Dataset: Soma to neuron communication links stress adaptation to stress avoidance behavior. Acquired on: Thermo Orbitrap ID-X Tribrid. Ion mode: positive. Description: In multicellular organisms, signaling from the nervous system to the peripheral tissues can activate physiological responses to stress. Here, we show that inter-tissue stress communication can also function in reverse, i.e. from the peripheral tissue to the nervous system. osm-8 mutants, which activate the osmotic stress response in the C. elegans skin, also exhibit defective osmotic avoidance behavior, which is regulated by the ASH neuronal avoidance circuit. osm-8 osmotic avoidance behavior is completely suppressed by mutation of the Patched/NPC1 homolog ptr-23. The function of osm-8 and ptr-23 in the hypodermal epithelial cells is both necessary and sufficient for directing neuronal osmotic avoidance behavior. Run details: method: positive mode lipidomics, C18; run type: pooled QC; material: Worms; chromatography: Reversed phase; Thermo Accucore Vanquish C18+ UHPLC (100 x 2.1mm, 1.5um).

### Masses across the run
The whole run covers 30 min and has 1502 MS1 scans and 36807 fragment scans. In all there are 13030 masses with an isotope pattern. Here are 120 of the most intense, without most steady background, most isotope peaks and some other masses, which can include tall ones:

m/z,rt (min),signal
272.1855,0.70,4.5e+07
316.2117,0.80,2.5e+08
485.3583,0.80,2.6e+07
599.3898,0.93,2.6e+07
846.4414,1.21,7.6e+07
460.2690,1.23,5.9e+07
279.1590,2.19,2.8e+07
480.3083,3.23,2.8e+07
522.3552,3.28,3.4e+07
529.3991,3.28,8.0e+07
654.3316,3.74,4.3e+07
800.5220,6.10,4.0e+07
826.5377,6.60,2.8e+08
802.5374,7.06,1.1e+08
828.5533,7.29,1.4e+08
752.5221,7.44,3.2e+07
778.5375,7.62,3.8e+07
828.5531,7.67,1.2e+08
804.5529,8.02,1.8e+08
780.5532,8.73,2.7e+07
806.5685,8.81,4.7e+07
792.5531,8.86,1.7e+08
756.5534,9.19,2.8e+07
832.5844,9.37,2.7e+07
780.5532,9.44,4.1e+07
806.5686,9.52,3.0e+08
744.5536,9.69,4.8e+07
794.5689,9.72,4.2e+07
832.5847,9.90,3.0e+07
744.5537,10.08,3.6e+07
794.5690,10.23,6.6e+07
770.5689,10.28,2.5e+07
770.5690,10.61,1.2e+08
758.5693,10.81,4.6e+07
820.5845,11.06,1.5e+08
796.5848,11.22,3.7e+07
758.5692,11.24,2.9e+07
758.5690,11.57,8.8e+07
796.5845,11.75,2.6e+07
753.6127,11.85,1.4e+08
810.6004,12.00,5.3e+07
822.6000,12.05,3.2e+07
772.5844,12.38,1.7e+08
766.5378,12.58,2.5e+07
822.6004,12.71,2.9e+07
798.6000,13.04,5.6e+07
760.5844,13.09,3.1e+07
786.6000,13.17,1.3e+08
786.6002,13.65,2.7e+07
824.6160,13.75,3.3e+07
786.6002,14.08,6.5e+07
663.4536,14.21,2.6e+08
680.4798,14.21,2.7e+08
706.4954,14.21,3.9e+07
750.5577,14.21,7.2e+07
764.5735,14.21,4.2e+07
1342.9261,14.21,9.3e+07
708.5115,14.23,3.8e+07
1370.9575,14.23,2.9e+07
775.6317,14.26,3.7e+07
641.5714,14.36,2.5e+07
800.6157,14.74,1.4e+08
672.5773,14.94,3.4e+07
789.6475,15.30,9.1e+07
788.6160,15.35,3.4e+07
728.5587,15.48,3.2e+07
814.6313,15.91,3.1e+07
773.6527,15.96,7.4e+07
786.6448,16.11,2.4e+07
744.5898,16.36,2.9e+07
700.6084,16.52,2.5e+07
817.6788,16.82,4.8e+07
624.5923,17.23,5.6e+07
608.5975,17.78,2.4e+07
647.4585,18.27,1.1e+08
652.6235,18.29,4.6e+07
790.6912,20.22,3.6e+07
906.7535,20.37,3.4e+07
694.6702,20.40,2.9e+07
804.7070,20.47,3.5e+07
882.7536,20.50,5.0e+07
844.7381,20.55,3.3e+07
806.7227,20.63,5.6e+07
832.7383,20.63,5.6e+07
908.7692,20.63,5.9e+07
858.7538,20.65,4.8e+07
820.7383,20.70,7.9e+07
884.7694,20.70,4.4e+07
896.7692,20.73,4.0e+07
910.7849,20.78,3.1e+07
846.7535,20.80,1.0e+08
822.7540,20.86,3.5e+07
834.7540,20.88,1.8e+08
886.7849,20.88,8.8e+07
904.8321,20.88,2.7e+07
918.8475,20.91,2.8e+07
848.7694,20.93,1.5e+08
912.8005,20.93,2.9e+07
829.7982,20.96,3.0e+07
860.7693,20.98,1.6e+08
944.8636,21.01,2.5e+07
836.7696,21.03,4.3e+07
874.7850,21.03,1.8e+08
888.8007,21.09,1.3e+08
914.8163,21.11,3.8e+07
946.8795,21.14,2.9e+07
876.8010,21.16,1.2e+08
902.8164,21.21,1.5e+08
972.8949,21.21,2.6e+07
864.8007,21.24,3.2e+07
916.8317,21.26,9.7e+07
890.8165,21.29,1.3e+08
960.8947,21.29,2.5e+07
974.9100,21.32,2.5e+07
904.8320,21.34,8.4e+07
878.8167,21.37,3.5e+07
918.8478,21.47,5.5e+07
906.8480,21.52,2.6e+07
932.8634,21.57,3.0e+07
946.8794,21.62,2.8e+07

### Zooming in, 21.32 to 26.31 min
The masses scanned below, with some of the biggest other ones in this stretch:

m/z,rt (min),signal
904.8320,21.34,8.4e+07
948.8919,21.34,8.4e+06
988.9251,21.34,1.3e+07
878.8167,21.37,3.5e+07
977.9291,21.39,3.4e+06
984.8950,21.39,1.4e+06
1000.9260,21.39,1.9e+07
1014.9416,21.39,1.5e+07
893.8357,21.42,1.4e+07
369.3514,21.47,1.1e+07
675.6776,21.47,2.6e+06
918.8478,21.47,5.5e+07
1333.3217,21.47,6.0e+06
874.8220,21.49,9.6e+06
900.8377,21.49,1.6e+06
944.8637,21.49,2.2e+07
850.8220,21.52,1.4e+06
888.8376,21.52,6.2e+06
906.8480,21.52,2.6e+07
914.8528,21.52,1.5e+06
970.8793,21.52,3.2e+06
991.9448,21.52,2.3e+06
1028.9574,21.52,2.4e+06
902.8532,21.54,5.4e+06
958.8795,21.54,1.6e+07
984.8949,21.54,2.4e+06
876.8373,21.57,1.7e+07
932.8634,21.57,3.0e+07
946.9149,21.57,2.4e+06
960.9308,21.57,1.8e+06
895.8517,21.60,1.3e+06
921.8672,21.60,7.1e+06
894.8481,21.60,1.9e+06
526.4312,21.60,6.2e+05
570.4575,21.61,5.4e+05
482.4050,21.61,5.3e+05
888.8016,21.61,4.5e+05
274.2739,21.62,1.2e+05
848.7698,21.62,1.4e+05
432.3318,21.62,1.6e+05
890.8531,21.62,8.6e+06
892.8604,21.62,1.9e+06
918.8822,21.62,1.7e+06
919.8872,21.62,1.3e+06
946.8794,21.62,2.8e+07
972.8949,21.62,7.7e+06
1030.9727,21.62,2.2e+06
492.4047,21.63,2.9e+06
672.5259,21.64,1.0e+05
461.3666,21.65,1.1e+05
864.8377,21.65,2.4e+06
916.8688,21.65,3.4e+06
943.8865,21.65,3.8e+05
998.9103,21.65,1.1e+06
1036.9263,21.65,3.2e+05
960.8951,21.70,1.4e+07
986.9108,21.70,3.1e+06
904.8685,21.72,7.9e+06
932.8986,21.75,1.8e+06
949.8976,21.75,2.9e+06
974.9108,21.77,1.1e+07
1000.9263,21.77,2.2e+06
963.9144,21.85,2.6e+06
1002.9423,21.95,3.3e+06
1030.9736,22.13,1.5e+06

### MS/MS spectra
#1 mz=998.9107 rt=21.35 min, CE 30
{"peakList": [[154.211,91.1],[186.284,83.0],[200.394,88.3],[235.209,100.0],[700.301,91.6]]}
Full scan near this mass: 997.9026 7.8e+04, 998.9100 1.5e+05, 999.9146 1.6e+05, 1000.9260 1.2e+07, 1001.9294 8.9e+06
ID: Ion formula probably C64H120NO6+. A better scan would help confirm this. Some main peaks are unassigned, so the spectrum may be mixed.

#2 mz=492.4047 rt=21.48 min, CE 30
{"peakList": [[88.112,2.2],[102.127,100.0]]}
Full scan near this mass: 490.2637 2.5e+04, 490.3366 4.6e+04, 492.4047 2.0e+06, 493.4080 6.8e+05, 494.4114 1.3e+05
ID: Ion formula probably C30H54NO4+. (p = 0.65)

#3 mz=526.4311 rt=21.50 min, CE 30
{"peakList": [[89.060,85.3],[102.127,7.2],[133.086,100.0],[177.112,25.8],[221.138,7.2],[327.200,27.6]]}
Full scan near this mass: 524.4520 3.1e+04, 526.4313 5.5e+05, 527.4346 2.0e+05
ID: Likely formula C27H56O8 ([M+NH4]+, ion C27H60NO8+). (p = 0.98). Class: Organooxygen compounds.
Candidates for C27H56O8 [M+NH4]+, with the chance of each:
  CCCCCCCCCCCCCOCCOCCOCCOCCOCCOCCOCCO 19%
  CCCCCCCCCCCC(C)OCCOCCOCCOCCOCCOCCOCCO (in silico) 10%
  none of these 71%

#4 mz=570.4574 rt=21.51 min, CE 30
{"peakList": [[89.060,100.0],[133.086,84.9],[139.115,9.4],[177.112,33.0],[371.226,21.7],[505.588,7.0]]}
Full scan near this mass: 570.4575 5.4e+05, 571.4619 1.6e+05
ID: Likely formula C29H60O9 ([M+NH4]+, ion C29H64NO9+). (p = 0.95). Class: Organooxygen compounds.
Candidates for C29H60O9 [M+NH4]+, with the chance of each:
  CCCCCCCCCCCC(C)OCCOCCOCCOCCOCCOCCOCCOCCO 26%
  CCCCCCCCCCCCCOCCOCCOCCOCCOCCOCCOCCOCCO 14%
  CCCCCCCCCCC(CC)OCCOCCOCCOCCOCCOCCOCCOCCO (in silico) 4%
  CCCCCCC(CCCCCC)OCCOCCOCCOCCOCCOCCOCCOCCO (in silico) 3%
  none of these 53%

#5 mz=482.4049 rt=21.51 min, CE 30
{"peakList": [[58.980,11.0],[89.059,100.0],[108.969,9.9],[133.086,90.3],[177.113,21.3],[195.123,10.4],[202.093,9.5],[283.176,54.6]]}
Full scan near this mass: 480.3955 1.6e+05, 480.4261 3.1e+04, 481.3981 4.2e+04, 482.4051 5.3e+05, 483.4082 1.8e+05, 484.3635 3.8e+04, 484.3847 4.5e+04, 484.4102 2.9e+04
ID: Likely formula C25H52O7 ([M+NH4]+, ion C25H56NO7+). (p = 0.92). Class: Organooxygen compounds.
Candidates for C25H52O7 [M+NH4]+, with the chance of each:
  CCCCCCCCCCCCCOCCOCCOCCOCCOCCOCCO 28%
  CCCCCCCCCCCC(C)OCCOCCOCCOCCOCCOCCO (in silico) 6%
  none of these 66%

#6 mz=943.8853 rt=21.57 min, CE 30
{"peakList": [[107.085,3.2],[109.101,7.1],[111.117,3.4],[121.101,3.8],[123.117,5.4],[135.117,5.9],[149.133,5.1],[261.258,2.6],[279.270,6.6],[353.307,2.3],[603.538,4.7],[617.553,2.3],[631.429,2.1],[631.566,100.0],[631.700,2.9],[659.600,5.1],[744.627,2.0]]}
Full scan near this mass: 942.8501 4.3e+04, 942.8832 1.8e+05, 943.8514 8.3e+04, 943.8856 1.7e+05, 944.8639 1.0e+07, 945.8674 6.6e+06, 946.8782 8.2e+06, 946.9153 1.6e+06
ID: Small ions: 123.117 C9H15+, 109.101 C8H13+. No formula scored well. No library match.

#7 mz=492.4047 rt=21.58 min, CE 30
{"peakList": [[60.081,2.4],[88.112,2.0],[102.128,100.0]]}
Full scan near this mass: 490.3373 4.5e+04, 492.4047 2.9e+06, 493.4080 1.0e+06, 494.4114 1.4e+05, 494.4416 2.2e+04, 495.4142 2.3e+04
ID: Ion formula probably C30H54NO4+. (p = 0.67)

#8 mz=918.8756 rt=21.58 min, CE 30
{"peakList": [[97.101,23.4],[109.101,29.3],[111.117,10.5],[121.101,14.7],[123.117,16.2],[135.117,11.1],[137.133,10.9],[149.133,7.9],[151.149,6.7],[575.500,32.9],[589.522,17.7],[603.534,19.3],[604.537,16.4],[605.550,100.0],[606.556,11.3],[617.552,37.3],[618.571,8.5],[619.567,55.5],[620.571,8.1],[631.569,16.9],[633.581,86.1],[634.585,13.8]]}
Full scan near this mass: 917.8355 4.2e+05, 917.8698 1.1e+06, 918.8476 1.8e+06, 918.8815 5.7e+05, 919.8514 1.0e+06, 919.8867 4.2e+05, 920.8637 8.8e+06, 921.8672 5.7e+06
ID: Ion formula probably C59H114NO5+. The spectrum may be mixed.

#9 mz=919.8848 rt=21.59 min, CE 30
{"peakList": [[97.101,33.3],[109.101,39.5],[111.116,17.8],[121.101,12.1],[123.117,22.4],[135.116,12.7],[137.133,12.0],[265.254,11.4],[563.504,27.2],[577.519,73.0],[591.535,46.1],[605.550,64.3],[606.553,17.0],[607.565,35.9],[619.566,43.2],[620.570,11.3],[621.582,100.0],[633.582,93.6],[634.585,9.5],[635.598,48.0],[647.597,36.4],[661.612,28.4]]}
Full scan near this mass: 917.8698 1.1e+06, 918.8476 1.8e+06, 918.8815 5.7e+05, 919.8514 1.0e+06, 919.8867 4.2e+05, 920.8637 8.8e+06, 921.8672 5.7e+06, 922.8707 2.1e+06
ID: Ion formula probably C59H116NO5+. The spectrum may be mixed.

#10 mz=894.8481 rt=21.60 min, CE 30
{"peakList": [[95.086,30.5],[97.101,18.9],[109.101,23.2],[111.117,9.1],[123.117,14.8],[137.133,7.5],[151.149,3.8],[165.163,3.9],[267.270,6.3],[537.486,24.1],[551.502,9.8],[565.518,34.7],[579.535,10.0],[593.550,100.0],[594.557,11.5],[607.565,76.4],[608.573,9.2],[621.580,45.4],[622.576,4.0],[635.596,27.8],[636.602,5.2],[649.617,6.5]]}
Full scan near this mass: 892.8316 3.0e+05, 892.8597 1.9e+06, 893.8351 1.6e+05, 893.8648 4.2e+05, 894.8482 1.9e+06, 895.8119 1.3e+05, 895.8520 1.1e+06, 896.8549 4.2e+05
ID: [M+NH4]+ of TG 53:0, C56H108O6 (rule-based lipid annotation). Only the total of carbons and double bonds is known.

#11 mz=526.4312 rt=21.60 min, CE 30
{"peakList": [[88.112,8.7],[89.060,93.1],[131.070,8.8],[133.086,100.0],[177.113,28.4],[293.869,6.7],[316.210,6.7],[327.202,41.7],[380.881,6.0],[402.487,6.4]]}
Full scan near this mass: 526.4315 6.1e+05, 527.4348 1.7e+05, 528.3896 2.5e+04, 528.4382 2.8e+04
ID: Likely formula C27H56O8 ([M+NH4]+, ion C27H60NO8+). (p = 0.97). Class: Organooxygen compounds.
Candidates for C27H56O8 [M+NH4]+, with the chance of each:
  CCCCCCCCCCCCCOCCOCCOCCOCCOCCOCCOCCO 19%
  CCCCCCCCCCCC(C)OCCOCCOCCOCCOCCOCCOCCO (in silico) 10%
  none of these 71%

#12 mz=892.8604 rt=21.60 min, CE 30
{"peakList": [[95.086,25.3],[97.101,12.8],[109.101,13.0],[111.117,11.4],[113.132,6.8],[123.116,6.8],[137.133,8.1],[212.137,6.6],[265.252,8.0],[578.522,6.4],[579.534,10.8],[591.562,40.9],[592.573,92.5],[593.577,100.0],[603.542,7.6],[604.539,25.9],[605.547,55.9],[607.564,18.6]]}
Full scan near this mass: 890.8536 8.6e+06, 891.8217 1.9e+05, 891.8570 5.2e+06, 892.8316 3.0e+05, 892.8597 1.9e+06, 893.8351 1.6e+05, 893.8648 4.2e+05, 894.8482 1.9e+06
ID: The ion is C57H112NO5+. The selected precursor is its M+2 isotope peak.

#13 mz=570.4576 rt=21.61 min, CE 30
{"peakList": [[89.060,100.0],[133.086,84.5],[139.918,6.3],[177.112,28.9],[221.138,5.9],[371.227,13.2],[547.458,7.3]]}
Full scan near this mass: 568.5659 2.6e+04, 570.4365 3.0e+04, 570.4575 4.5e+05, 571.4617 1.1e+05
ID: Likely formula C29H60O9 ([M+NH4]+, ion C29H64NO9+). (p = 0.95). Class: Organooxygen compounds.
Candidates for C29H60O9 [M+NH4]+, with the chance of each:
  CCCCCCCCCCCC(C)OCCOCCOCCOCCOCCOCCOCCOCCO 26%
  CCCCCCCCCCCCCOCCOCCOCCOCCOCCOCCOCCOCCO 14%
  CCCCCCCCCCC(CC)OCCOCCOCCOCCOCCOCCOCCOCCO (in silico) 4%
  CCCCCCC(CCCCCC)OCCOCCOCCOCCOCCOCCOCCOCCO (in silico) 3%
  none of these 53%

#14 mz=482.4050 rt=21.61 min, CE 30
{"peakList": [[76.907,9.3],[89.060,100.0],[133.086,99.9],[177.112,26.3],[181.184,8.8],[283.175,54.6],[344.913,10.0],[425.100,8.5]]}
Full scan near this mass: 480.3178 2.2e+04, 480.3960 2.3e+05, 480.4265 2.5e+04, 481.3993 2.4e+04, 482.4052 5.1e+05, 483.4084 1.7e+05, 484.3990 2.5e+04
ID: Likely formula C25H52O7 ([M+NH4]+, ion C25H56NO7+). (p = 0.92). Class: Organooxygen compounds.
Candidates for C25H52O7 [M+NH4]+, with the chance of each:
  CCCCCCCCCCCCCOCCOCCOCCOCCOCCOCCO 28%
  CCCCCCCCCCCC(C)OCCOCCOCCOCCOCCOCCO (in silico) 6%
  none of these 66%

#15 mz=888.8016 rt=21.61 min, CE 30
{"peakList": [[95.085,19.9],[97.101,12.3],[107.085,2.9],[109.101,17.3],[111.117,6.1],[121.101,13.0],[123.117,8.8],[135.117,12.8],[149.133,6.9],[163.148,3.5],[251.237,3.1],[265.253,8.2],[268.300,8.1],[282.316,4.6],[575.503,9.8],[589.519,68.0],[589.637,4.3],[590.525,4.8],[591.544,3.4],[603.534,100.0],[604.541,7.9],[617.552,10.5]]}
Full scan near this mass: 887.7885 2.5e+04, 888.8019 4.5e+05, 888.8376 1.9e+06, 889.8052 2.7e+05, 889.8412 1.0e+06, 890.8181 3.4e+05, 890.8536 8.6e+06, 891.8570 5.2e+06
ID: Level 3: C56H102O6 | [M+NH4]+ | TG 53:3 or isomer. Class: triacylglycerol.

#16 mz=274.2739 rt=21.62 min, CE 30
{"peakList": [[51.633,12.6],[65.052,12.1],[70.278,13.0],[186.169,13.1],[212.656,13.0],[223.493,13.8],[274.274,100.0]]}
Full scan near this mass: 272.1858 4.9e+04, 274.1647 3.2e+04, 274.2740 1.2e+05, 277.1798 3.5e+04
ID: Ion formula probably C16H36NO2+. Another ion of the same compound would help confirm this.

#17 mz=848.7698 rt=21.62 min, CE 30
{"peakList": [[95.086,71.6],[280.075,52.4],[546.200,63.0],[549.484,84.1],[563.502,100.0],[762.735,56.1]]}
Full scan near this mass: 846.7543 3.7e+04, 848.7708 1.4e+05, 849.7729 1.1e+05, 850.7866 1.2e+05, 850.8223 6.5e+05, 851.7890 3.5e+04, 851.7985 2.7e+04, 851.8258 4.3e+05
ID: Peaks explained: 563.502 C36H67O4+, 95.086 C7H11+. Likely formula C53H98O6 ([M+NH4]+, ion C53H102NO6+).

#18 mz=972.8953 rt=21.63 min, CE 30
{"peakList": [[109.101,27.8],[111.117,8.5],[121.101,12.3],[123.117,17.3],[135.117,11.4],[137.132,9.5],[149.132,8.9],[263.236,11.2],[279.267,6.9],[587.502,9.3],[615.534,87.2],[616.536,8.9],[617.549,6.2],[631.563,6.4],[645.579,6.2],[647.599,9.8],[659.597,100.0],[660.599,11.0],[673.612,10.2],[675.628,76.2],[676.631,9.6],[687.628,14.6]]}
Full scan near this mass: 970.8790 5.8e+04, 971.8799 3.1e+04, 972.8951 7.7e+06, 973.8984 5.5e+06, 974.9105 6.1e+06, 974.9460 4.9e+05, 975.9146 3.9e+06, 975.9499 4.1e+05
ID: Peaks explained: 659.597 C43H79O4+, 615.534 C40H71O4+. Lipid: TG 59:3 (C62H114O6, [M+NH4]+). Sum composition; the individual chains are not resolved.

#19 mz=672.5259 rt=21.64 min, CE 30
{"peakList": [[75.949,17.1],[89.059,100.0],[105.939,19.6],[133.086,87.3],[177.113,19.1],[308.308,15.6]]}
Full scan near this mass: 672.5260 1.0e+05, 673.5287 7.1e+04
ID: Fragment formulas: 177.113 C8H17O4+, 133.086 C6H13O3+, 89.059 C4H9O2+. Likely formula C34H70O11 ([M+NH4]+, ion C34H74NO11+). (p = 0.88). Class: Organooxygen compounds.
Candidates for C34H70O11 [M+NH4]+, with the chance of each:
  CCCCCCCCCCCCCCOCCOCCOCCOCCOCCOCCOCCOCCOCCOCCO 28%
  CCCCCCCCCCCCC(C)OCCOCCOCCOCCOCCOCCOCCOCCOCCOCCO (in silico) 5%
  none of these 67%

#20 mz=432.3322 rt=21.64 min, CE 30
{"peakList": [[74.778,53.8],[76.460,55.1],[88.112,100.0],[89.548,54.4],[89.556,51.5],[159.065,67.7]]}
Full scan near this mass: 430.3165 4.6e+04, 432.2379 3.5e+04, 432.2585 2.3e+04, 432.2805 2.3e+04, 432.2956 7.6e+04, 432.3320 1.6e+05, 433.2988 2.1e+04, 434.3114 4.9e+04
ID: Ion formula probably C23H46NO6+. A better scan would help confirm this. Some main peaks are unassigned, so the spectrum may be mixed. The spectrum may be mixed.

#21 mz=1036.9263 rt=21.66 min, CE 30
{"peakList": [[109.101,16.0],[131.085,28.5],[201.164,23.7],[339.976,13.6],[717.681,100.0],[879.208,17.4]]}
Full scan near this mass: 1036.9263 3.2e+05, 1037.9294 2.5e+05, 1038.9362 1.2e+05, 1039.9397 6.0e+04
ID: The ion is C67H122NO6+. A better scan would help confirm this.

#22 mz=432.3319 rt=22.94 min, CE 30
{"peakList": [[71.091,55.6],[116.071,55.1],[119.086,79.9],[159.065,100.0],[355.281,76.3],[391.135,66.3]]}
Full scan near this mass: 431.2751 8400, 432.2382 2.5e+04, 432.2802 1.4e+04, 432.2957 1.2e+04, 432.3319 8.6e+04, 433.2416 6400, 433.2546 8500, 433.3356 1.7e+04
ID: The ion is C23H46NO6+. (p = 0.99) Class: Glycerolipids.

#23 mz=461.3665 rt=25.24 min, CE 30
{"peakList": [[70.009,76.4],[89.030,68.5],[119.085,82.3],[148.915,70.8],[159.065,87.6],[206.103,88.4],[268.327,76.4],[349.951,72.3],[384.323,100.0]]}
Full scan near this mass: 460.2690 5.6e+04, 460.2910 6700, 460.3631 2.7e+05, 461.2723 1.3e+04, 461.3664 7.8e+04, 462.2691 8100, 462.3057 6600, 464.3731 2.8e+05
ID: The ion is C25H50NO6+. The selected precursor is its M+1 isotope peak.

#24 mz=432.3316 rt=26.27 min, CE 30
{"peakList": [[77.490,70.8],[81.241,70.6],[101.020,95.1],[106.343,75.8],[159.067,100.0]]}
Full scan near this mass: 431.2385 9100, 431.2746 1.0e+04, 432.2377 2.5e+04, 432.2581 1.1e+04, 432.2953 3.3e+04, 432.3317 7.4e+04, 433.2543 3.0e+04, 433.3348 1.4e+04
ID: The ion is C23H46NO6+. A better scan would help confirm this. Some main peaks are unassigned, so the spectrum may be mixed. The spectrum may be mixed.

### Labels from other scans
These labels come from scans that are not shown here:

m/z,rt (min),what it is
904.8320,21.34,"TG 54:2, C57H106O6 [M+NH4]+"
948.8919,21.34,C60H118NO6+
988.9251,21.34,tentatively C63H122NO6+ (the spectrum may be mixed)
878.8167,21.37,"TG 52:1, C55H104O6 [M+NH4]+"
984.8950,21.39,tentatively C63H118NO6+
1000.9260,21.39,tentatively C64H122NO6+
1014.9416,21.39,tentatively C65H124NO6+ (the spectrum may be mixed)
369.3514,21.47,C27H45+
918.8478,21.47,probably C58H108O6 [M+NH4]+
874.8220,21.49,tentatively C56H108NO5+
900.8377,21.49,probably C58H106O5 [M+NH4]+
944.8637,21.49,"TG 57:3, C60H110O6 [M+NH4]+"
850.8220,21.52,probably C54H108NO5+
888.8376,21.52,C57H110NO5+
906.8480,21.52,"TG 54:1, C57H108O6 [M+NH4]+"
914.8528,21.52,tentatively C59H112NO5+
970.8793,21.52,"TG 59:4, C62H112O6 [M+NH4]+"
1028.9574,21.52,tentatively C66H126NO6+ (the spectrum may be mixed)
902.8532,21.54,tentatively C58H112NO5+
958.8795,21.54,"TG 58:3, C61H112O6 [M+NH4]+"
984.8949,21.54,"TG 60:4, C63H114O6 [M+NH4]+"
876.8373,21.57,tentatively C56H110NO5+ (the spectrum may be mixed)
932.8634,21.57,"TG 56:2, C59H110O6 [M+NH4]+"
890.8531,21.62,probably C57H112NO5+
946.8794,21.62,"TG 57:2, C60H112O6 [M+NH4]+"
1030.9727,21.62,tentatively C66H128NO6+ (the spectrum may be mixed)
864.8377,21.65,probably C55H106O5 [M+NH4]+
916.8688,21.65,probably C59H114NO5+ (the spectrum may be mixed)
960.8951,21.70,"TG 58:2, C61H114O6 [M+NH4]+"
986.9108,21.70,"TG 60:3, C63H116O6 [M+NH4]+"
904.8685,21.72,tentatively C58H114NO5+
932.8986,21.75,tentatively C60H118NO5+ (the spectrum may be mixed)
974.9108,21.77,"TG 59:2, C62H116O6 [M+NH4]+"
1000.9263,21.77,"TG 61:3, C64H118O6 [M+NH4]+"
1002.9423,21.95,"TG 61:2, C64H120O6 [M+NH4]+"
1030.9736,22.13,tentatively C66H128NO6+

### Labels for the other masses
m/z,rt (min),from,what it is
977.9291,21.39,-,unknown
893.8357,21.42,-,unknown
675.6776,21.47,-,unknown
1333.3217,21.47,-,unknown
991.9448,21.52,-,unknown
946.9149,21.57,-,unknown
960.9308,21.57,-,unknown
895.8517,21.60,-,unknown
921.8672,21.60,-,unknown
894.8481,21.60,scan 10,"TG 53:0, C56H108O6 [M+NH4]+"
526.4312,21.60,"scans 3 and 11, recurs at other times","probably C27H56O8 [M+NH4]+ (perhaps background, or a peak's tail)"
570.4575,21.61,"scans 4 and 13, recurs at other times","probably C29H60O9 [M+NH4]+ (perhaps background, or a peak's tail)"
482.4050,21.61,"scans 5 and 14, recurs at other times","probably C25H52O7 [M+NH4]+ (perhaps background, or a peak's tail)"
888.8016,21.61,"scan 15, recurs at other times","tentatively TG 53:3 or an isomer, C56H102O6 [M+NH4]+ (perhaps background, or a peak's tail)"
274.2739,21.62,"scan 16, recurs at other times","tentatively C16H36NO2+ (perhaps background, or a peak's tail)"
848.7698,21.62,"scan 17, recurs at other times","probably C53H98O6 [M+NH4]+ (perhaps background, or a peak's tail)"
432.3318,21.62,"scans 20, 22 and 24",tentatively C23H46NO6+ (the spectrum may be mixed)
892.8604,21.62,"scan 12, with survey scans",probably an isotope peak of 890.8531
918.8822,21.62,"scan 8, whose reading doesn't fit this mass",unknown
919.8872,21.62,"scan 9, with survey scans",probably an isotope peak of 918.8822
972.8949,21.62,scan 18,"TG 59:3, C62H114O6 [M+NH4]+"
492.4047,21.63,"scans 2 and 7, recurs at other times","tentatively C30H54NO4+ (perhaps background, or a peak's tail)"
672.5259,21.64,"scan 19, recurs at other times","probably C34H70O11 [M+NH4]+ (perhaps background, or a peak's tail)"
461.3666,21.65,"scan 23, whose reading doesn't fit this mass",unknown
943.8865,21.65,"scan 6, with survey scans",probably an isotope peak of 942.8848
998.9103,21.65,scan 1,tentatively C64H120NO6+ (the spectrum may be mixed)
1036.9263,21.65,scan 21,probably C67H122NO6+
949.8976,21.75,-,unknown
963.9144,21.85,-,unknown